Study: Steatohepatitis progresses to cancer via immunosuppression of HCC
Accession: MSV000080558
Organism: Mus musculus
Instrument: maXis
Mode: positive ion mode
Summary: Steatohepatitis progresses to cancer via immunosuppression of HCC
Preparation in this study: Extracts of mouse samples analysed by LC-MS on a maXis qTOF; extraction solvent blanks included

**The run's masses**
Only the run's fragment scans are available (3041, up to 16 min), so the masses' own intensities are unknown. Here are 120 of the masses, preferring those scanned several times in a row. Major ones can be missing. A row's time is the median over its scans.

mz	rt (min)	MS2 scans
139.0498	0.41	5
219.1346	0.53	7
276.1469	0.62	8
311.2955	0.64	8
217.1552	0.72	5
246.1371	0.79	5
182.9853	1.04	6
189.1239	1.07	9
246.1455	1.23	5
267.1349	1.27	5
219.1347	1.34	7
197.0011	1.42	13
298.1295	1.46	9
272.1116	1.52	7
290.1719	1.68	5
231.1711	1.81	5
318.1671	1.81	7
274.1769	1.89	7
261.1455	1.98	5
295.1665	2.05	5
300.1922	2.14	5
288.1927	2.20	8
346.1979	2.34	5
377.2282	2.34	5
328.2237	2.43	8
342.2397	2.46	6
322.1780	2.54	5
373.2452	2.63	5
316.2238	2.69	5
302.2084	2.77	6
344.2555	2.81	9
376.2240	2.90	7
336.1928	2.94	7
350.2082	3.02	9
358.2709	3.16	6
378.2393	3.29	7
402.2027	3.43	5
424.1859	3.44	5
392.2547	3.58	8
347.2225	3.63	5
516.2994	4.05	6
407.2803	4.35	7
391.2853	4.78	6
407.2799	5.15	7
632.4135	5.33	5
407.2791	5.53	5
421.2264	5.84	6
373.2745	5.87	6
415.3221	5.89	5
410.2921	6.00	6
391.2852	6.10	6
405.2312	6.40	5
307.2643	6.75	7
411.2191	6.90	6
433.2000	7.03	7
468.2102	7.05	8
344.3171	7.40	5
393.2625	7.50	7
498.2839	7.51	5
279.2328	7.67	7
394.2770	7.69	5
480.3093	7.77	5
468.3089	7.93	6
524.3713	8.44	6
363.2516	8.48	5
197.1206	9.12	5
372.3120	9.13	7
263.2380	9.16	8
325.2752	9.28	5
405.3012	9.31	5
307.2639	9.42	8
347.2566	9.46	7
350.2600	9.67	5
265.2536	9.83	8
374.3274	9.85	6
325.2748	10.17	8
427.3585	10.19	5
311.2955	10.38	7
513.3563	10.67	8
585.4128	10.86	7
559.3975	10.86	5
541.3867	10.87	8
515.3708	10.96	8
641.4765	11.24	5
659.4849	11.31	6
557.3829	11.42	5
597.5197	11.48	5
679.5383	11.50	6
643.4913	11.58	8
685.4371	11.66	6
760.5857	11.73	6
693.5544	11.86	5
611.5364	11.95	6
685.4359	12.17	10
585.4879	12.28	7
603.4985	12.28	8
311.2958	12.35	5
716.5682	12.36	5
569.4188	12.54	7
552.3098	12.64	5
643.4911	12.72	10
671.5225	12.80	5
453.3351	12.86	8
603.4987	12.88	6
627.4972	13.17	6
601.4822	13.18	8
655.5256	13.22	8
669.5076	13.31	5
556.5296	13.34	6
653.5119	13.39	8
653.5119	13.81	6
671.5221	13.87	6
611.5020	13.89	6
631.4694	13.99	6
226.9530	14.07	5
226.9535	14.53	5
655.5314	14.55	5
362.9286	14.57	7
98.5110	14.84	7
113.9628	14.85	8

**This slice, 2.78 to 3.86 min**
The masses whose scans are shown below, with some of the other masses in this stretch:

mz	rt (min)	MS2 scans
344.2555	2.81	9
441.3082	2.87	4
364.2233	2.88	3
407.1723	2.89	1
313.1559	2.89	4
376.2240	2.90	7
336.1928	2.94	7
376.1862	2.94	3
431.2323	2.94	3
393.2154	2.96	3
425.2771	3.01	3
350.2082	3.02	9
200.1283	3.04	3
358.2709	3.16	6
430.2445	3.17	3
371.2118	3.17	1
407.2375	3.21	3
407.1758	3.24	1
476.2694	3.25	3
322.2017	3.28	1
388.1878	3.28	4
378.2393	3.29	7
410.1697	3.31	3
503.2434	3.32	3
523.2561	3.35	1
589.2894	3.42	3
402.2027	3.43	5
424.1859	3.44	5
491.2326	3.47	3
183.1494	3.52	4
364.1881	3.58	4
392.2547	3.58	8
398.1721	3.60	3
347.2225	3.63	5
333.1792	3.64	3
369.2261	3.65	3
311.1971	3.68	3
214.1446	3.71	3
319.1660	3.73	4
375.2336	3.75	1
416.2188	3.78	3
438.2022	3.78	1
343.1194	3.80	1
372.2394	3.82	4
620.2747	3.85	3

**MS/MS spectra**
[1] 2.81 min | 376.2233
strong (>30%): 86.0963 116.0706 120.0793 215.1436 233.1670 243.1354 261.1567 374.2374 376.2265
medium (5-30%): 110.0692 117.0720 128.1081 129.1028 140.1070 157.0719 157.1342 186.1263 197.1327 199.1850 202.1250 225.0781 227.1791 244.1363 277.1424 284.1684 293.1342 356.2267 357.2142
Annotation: C20H30N3O4+; most likely C20H29N3O4 as [M+H]+. No structure assigned.

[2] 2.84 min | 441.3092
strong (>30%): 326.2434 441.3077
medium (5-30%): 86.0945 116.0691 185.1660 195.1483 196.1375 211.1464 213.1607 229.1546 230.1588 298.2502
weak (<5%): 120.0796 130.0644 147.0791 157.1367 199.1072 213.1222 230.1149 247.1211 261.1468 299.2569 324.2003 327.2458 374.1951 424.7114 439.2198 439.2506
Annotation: C22H41N4O5+; most likely C22H40N4O5 as [M+H]+. No structure assigned. (p = 0.89).
Fragment ions:
- 120.0796: C8H10N+
- 130.0644: C9H8N+
- 147.0791: C10H11O+
- 195.1483: C11H19N2O+
- 199.1072: C9H15N2O3+
- 211.1464: C16H19+
- 213.1222: C10H17N2O3+
- 229.1546: C11H21N2O3+
- 299.2569: C18H35O3+ (loss of C4H6N4O2)
- 326.2434: C17H32N3O3+ (loss of C5H9NO2)
- 441.3077: C22H41N4O5+ precursor

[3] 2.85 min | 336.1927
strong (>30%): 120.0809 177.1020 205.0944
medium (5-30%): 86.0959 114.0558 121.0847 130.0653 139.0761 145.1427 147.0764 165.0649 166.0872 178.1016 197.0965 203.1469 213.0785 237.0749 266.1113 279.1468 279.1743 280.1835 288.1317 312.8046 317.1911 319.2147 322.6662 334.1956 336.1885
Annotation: Tentative composition C17H26N3O4+. (p = 0.59).
Fragment ions:
- 86.0959: C5H12N+
- 120.0809: C8H10N+
- 130.0653: C9H8N+
- 147.0764: C5H11N2O3+ (loss of C12H15NO)
- 165.0649: C8H9N2O2+ (loss of C9H17NO2)
- 177.1020: C10H13N2O+ (loss of C7H13NO3)
- 336.1885: C17H26N3O4+ precursor
Chance of each structure for C17H25N3O4 [M+H]+:
- 10% Phe-Gly-Leu, CC(C)CC(NC(=O)CNC(=O)C(N)Cc1ccccc1)C(=O)O
- 8% Gly-Phe-Leu, CC(C)CC(NC(=O)C(Cc1ccccc1)NC(=O)CN)C(=O)O
- 8% Leu-Gly-Phe, CC(C)CC(N)C(=O)NCC(=O)NC(Cc1ccccc1)C(=O)O
- 7% Gly-Phe-Ile, CCC(C)C(NC(=O)C(Cc1ccccc1)NC(=O)CN)C(=O)O
- 6% Gly-Leu-Phe, CC(C)CC(NC(=O)CN)C(=O)NC(Cc1ccccc1)C(=O)O
- 61% something else

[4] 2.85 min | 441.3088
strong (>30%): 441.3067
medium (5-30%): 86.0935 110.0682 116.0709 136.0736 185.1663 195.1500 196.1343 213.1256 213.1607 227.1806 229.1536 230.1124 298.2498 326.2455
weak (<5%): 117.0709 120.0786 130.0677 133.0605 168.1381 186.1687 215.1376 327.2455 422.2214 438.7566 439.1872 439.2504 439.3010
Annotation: Tentative composition C22H41N4O5+. A better scan would help confirm this. (p = 0.69).
Fragment ions:
- 116.0709: C5H10NO2+
- 133.0605: C4H9N2O3+
- 136.0736: C6H8N4+•
- 168.1381: C10H18NO+
- 213.1256: C13H15N3+•
- 215.1376: C10H19N2O3+
- 229.1536: C11H21N2O3+
- 230.1124: C9H16N3O4+
- 326.2455: C20H30N4+•

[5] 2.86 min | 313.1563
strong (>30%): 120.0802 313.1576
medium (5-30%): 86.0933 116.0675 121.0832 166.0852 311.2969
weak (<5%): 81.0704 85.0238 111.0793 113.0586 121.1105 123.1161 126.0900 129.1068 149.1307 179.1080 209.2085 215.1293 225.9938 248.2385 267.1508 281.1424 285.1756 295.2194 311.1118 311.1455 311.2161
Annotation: [M+H]+ of C18H20N2O3; a weak lead is Phe-Phe, NC(Cc1ccccc1)C(=O)NC(Cc1ccccc1)C(=O)O or something close to it. (p = 0.52). Likely class: Carboxylic acids and derivatives. A better scan would help confirm this.
Fragment ions:
- 120.0802: C8H10N+ (loss of C10H11NO3)
- 166.0852: C9H12NO2+ (loss of C9H9NO)

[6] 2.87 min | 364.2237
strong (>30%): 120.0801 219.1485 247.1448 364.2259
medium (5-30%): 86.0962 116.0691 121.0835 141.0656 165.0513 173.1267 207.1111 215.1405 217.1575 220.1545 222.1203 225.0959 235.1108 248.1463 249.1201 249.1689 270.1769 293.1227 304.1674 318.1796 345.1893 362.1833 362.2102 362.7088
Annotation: C19H30N3O4+; most likely C19H29N3O4 as [M+H]+. No structure assigned. (p = 0.83).
Fragment ions:
- 86.0962: C5H12N+
- 120.0801: C8H10N+
- 141.0656: C6H9N2O2+
- 207.1111: C11H15N2O2+ (loss of C8H15NO2)
- 217.1575: C15H21O+ (loss of C4H9N3O3)
- 219.1485: C13H19N2O+ (loss of C6H11NO3)
- 235.1108: C17H15O+
- 318.1796: C17H24N3O3+ (loss of C2H6O)
- 364.2259: C19H30N3O4+ precursor
Chance of each structure for C19H29N3O4 [M+H]+:
- 38% Phe-Val-Val, CC(C)C(NC(=O)C(NC(=O)C(N)Cc1ccccc1)C(C)C)C(=O)O
- 7% Val-Phe-Val, CC(C)C(N)C(=O)NC(Cc1ccccc1)C(=O)NC(C(=O)O)C(C)C
- 3% CCOC(=O)C(C)NC(=O)C(NC(=O)C(N)Cc1ccccc1)C(C)C (in silico)
- 52% something else

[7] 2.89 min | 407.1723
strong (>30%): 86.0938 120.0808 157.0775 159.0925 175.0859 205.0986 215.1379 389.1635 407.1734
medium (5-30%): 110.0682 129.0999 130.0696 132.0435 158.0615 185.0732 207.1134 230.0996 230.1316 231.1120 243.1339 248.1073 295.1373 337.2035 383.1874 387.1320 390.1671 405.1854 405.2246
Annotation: Low-mass fragments fit 120.0808 C8H10N+. Possible markers: 120.0808 (phenylalanine immonium). Formula: undetermined. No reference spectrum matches.

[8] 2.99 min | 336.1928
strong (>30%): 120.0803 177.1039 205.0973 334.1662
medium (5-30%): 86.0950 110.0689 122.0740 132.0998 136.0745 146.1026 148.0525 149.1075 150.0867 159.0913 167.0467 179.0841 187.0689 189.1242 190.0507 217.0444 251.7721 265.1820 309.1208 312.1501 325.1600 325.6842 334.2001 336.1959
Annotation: C17H26N3O4+; most likely C17H25N3O4 as [M+H]+. No structure assigned. (p = 0.96).
Fragment ions:
- 120.0803: C8H10N+
- 136.0745: C8H10NO+
- 149.1075: C9H13N2+ (loss of C8H13NO4)
- 150.0867: C4H12N3O3+ (loss of C13H14O)
- 159.0913: C10H11N2+ (loss of C7H15NO4)
- 179.0841: C14H11+
- 205.0973: C11H13N2O2+ (loss of C6H13NO2)
Chance of each structure for C17H25N3O4 [M+H]+:
- 31% Phe-Gly-Leu, CC(C)CC(NC(=O)CNC(=O)C(N)Cc1ccccc1)C(=O)O
- 15% Gly-Phe-Leu, CC(C)CC(NC(=O)C(Cc1ccccc1)NC(=O)CN)C(=O)O
- 5% Leu-Gly-Phe, CC(C)CC(N)C(=O)NCC(=O)NC(Cc1ccccc1)C(=O)O
- 5% Gly-Phe-Ile, CCC(C)C(NC(=O)C(Cc1ccccc1)NC(=O)CN)C(=O)O
- 4% Phe-Gly-Ile, CCC(C)C(NC(=O)CNC(=O)C(N)Cc1ccccc1)C(=O)O
- 40% something else

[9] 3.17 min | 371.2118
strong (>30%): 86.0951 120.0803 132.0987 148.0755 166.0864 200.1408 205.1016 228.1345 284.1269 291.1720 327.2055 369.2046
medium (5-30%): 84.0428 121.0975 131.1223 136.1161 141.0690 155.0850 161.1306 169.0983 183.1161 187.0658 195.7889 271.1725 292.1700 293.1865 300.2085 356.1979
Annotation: Low-mass fragments fit 155.0850 C12H11+, 141.0690 C11H9+, 120.0803 C8H10N+. Possible markers: 120.0803 (phenylalanine immonium). Formula: undetermined. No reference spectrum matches.

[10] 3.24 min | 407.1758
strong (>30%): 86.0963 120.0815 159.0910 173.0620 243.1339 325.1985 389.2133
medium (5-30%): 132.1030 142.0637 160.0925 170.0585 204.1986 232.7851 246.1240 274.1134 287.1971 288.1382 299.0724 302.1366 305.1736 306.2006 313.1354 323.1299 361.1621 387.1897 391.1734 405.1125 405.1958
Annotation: Low-mass fragments fit 159.0910 C10H11N2+, 86.0963 C5H12N+. Possible markers: 159.0910 (tryptophan immonium), 86.0963 (leucine or isoleucine immonium). Formula: undetermined. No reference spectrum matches.

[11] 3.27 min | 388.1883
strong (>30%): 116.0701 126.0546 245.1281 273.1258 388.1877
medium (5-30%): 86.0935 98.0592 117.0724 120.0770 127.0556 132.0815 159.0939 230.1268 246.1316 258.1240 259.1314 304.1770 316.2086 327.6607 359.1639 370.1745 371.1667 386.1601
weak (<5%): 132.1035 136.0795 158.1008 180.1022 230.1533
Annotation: C20H26N3O5+; most likely C20H25N3O5 as [M+H]+. No structure assigned. (p = 0.94). Likely class: Carboxylic acids and derivatives.
Fragment ions:
- 98.0592: C5H8NO+
- 116.0701: C5H10NO2+
- 120.0770: C3H10N3O2+
- 126.0546: C6H8NO2+
- 180.1022: C10H14NO2+
- 230.1533: C15H20NO+ (loss of C5H6N2O4)
- 245.1281: C14H17N2O2+ (loss of C6H9NO3)
- 258.1240: C16H18O3+•
- 259.1314: C16H19O3+ (loss of C4H7N3O2)
- 273.1258: C18H15N3+•
- 370.1745: C20H24N3O4+ (loss of H2O)
- 388.1877: C20H26N3O5+ precursor
Chance of each structure for C20H25N3O5 [M+H]+:
- 20% O=CN1CCCC1C(=O)NC(Cc1ccccc1)C(=O)N1CCCC1C(=O)O (in silico)
- 80% something else

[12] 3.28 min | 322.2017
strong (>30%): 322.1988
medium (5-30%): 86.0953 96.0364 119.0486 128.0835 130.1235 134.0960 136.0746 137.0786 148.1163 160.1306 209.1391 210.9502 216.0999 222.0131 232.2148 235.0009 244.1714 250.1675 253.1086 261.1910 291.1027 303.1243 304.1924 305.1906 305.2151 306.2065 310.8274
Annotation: C18H28NO4+; most likely C18H27NO4 as [M+H]+. No structure assigned.

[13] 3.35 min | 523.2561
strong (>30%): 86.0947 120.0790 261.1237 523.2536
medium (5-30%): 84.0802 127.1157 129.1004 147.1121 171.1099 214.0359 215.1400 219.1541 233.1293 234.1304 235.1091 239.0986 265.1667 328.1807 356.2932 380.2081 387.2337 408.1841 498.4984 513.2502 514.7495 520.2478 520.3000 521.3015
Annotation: Tentative composition C28H35N4O6+.

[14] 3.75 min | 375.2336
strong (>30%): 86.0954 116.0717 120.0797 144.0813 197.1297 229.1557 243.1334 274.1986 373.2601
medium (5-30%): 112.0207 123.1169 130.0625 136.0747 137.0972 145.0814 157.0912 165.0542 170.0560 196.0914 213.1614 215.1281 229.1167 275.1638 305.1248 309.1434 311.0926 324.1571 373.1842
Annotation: Low-mass fragments fit 123.1169 C9H15+, 120.0797 C8H10N+. Possible markers: 120.0797 (phenylalanine immonium). Formula: undetermined. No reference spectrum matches.

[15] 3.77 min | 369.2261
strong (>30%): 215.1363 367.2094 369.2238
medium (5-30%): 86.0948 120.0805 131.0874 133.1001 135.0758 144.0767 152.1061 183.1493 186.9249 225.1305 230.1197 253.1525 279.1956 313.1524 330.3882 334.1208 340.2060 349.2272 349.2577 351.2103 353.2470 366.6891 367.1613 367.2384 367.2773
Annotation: Low-mass fragments fit 120.0805 C8H10N+. Possible markers: 120.0805 (phenylalanine immonium). Formula: undetermined. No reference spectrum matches.

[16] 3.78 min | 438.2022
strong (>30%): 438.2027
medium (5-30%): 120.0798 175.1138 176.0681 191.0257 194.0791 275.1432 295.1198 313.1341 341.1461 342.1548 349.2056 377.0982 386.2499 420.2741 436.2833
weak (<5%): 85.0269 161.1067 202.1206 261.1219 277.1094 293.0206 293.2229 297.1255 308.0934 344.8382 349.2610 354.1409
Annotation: Low-mass fragments fit 161.1067 C10H13N2+, 120.0798 C8H10N+. Possible markers: 120.0798 (phenylalanine immonium). Formula: undetermined. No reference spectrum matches.

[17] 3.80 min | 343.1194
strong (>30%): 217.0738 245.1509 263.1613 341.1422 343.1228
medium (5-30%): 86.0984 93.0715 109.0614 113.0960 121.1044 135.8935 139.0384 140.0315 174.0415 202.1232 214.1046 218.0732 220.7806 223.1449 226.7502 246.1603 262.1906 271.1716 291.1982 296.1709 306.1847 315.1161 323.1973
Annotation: Precursor loses SO3 to 263.1613. Low-mass fragments fit 139.0384 C7H7O3+, 113.0960 C7H13O+. Formula: undetermined. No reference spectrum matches.

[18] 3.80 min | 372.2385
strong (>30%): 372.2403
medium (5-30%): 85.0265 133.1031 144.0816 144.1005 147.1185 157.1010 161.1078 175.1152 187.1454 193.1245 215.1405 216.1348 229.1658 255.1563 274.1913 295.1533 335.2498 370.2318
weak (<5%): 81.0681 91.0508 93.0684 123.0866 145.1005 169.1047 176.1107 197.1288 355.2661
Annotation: Low-mass fragments fit 157.1010 C12H13+, 145.1005 C11H13+. Formula: undetermined. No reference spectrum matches.

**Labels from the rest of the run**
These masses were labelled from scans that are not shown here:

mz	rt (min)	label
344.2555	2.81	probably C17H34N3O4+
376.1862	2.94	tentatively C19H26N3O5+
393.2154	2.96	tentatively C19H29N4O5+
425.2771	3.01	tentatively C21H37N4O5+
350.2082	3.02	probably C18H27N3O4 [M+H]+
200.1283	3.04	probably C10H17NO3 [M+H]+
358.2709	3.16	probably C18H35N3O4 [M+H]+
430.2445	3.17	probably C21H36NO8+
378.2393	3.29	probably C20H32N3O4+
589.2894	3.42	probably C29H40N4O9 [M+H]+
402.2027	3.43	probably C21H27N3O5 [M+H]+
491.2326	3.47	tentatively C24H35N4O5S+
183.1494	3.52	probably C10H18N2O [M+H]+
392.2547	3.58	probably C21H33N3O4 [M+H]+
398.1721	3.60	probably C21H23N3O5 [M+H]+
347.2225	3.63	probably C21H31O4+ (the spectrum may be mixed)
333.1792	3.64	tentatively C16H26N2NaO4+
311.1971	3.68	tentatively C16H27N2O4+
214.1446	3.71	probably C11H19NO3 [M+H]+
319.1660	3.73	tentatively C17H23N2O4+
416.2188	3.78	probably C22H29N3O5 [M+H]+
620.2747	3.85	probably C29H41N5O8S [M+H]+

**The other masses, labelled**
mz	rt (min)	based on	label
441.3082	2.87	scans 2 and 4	probably C22H40N4O5 [M+H]+
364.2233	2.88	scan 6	probably C19H29N3O4 [M+H]+
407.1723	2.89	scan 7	unknown
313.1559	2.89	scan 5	tentatively Phe-Phe or an isomer, C18H20N2O3 [M+H]+
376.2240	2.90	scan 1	probably C20H29N3O4 [M+H]+
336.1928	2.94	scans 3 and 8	probably C17H25N3O4 [M+H]+
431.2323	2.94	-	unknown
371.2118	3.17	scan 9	unknown
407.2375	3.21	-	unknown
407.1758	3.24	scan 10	unknown
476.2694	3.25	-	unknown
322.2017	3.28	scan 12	probably C18H27NO4 [M+H]+
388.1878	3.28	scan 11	probably C20H25N3O5 [M+H]+
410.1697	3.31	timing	probably [M+Na]+ of the molecule that gives 388.1878 (C20H25N3O5)
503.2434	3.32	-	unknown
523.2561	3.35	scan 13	tentatively C28H35N4O6+
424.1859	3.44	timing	probably [M+Na]+ of the molecule that gives 402.2027 (C21H27N3O5)
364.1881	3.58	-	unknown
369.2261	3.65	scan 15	unknown
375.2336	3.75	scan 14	unknown
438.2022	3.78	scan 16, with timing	probably [M+Na]+ of the molecule that gives 416.2188 (C22H29N3O5)
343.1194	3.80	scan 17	unknown
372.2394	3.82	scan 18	unknown

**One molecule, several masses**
- At 3.28 min, 2 masses probably come from one molecule, C20H25N3O5: 388.1878 [M+H]+ and 410.1697 [M+Na]+.
- At 3.43 min, 2 masses probably come from one molecule, C21H27N3O5: 402.2027 [M+H]+ and 424.1859 [M+Na]+.
- At 3.78 min, 2 masses probably come from one molecule, C22H29N3O5: 416.2188 [M+H]+ and 438.2022 [M+Na]+.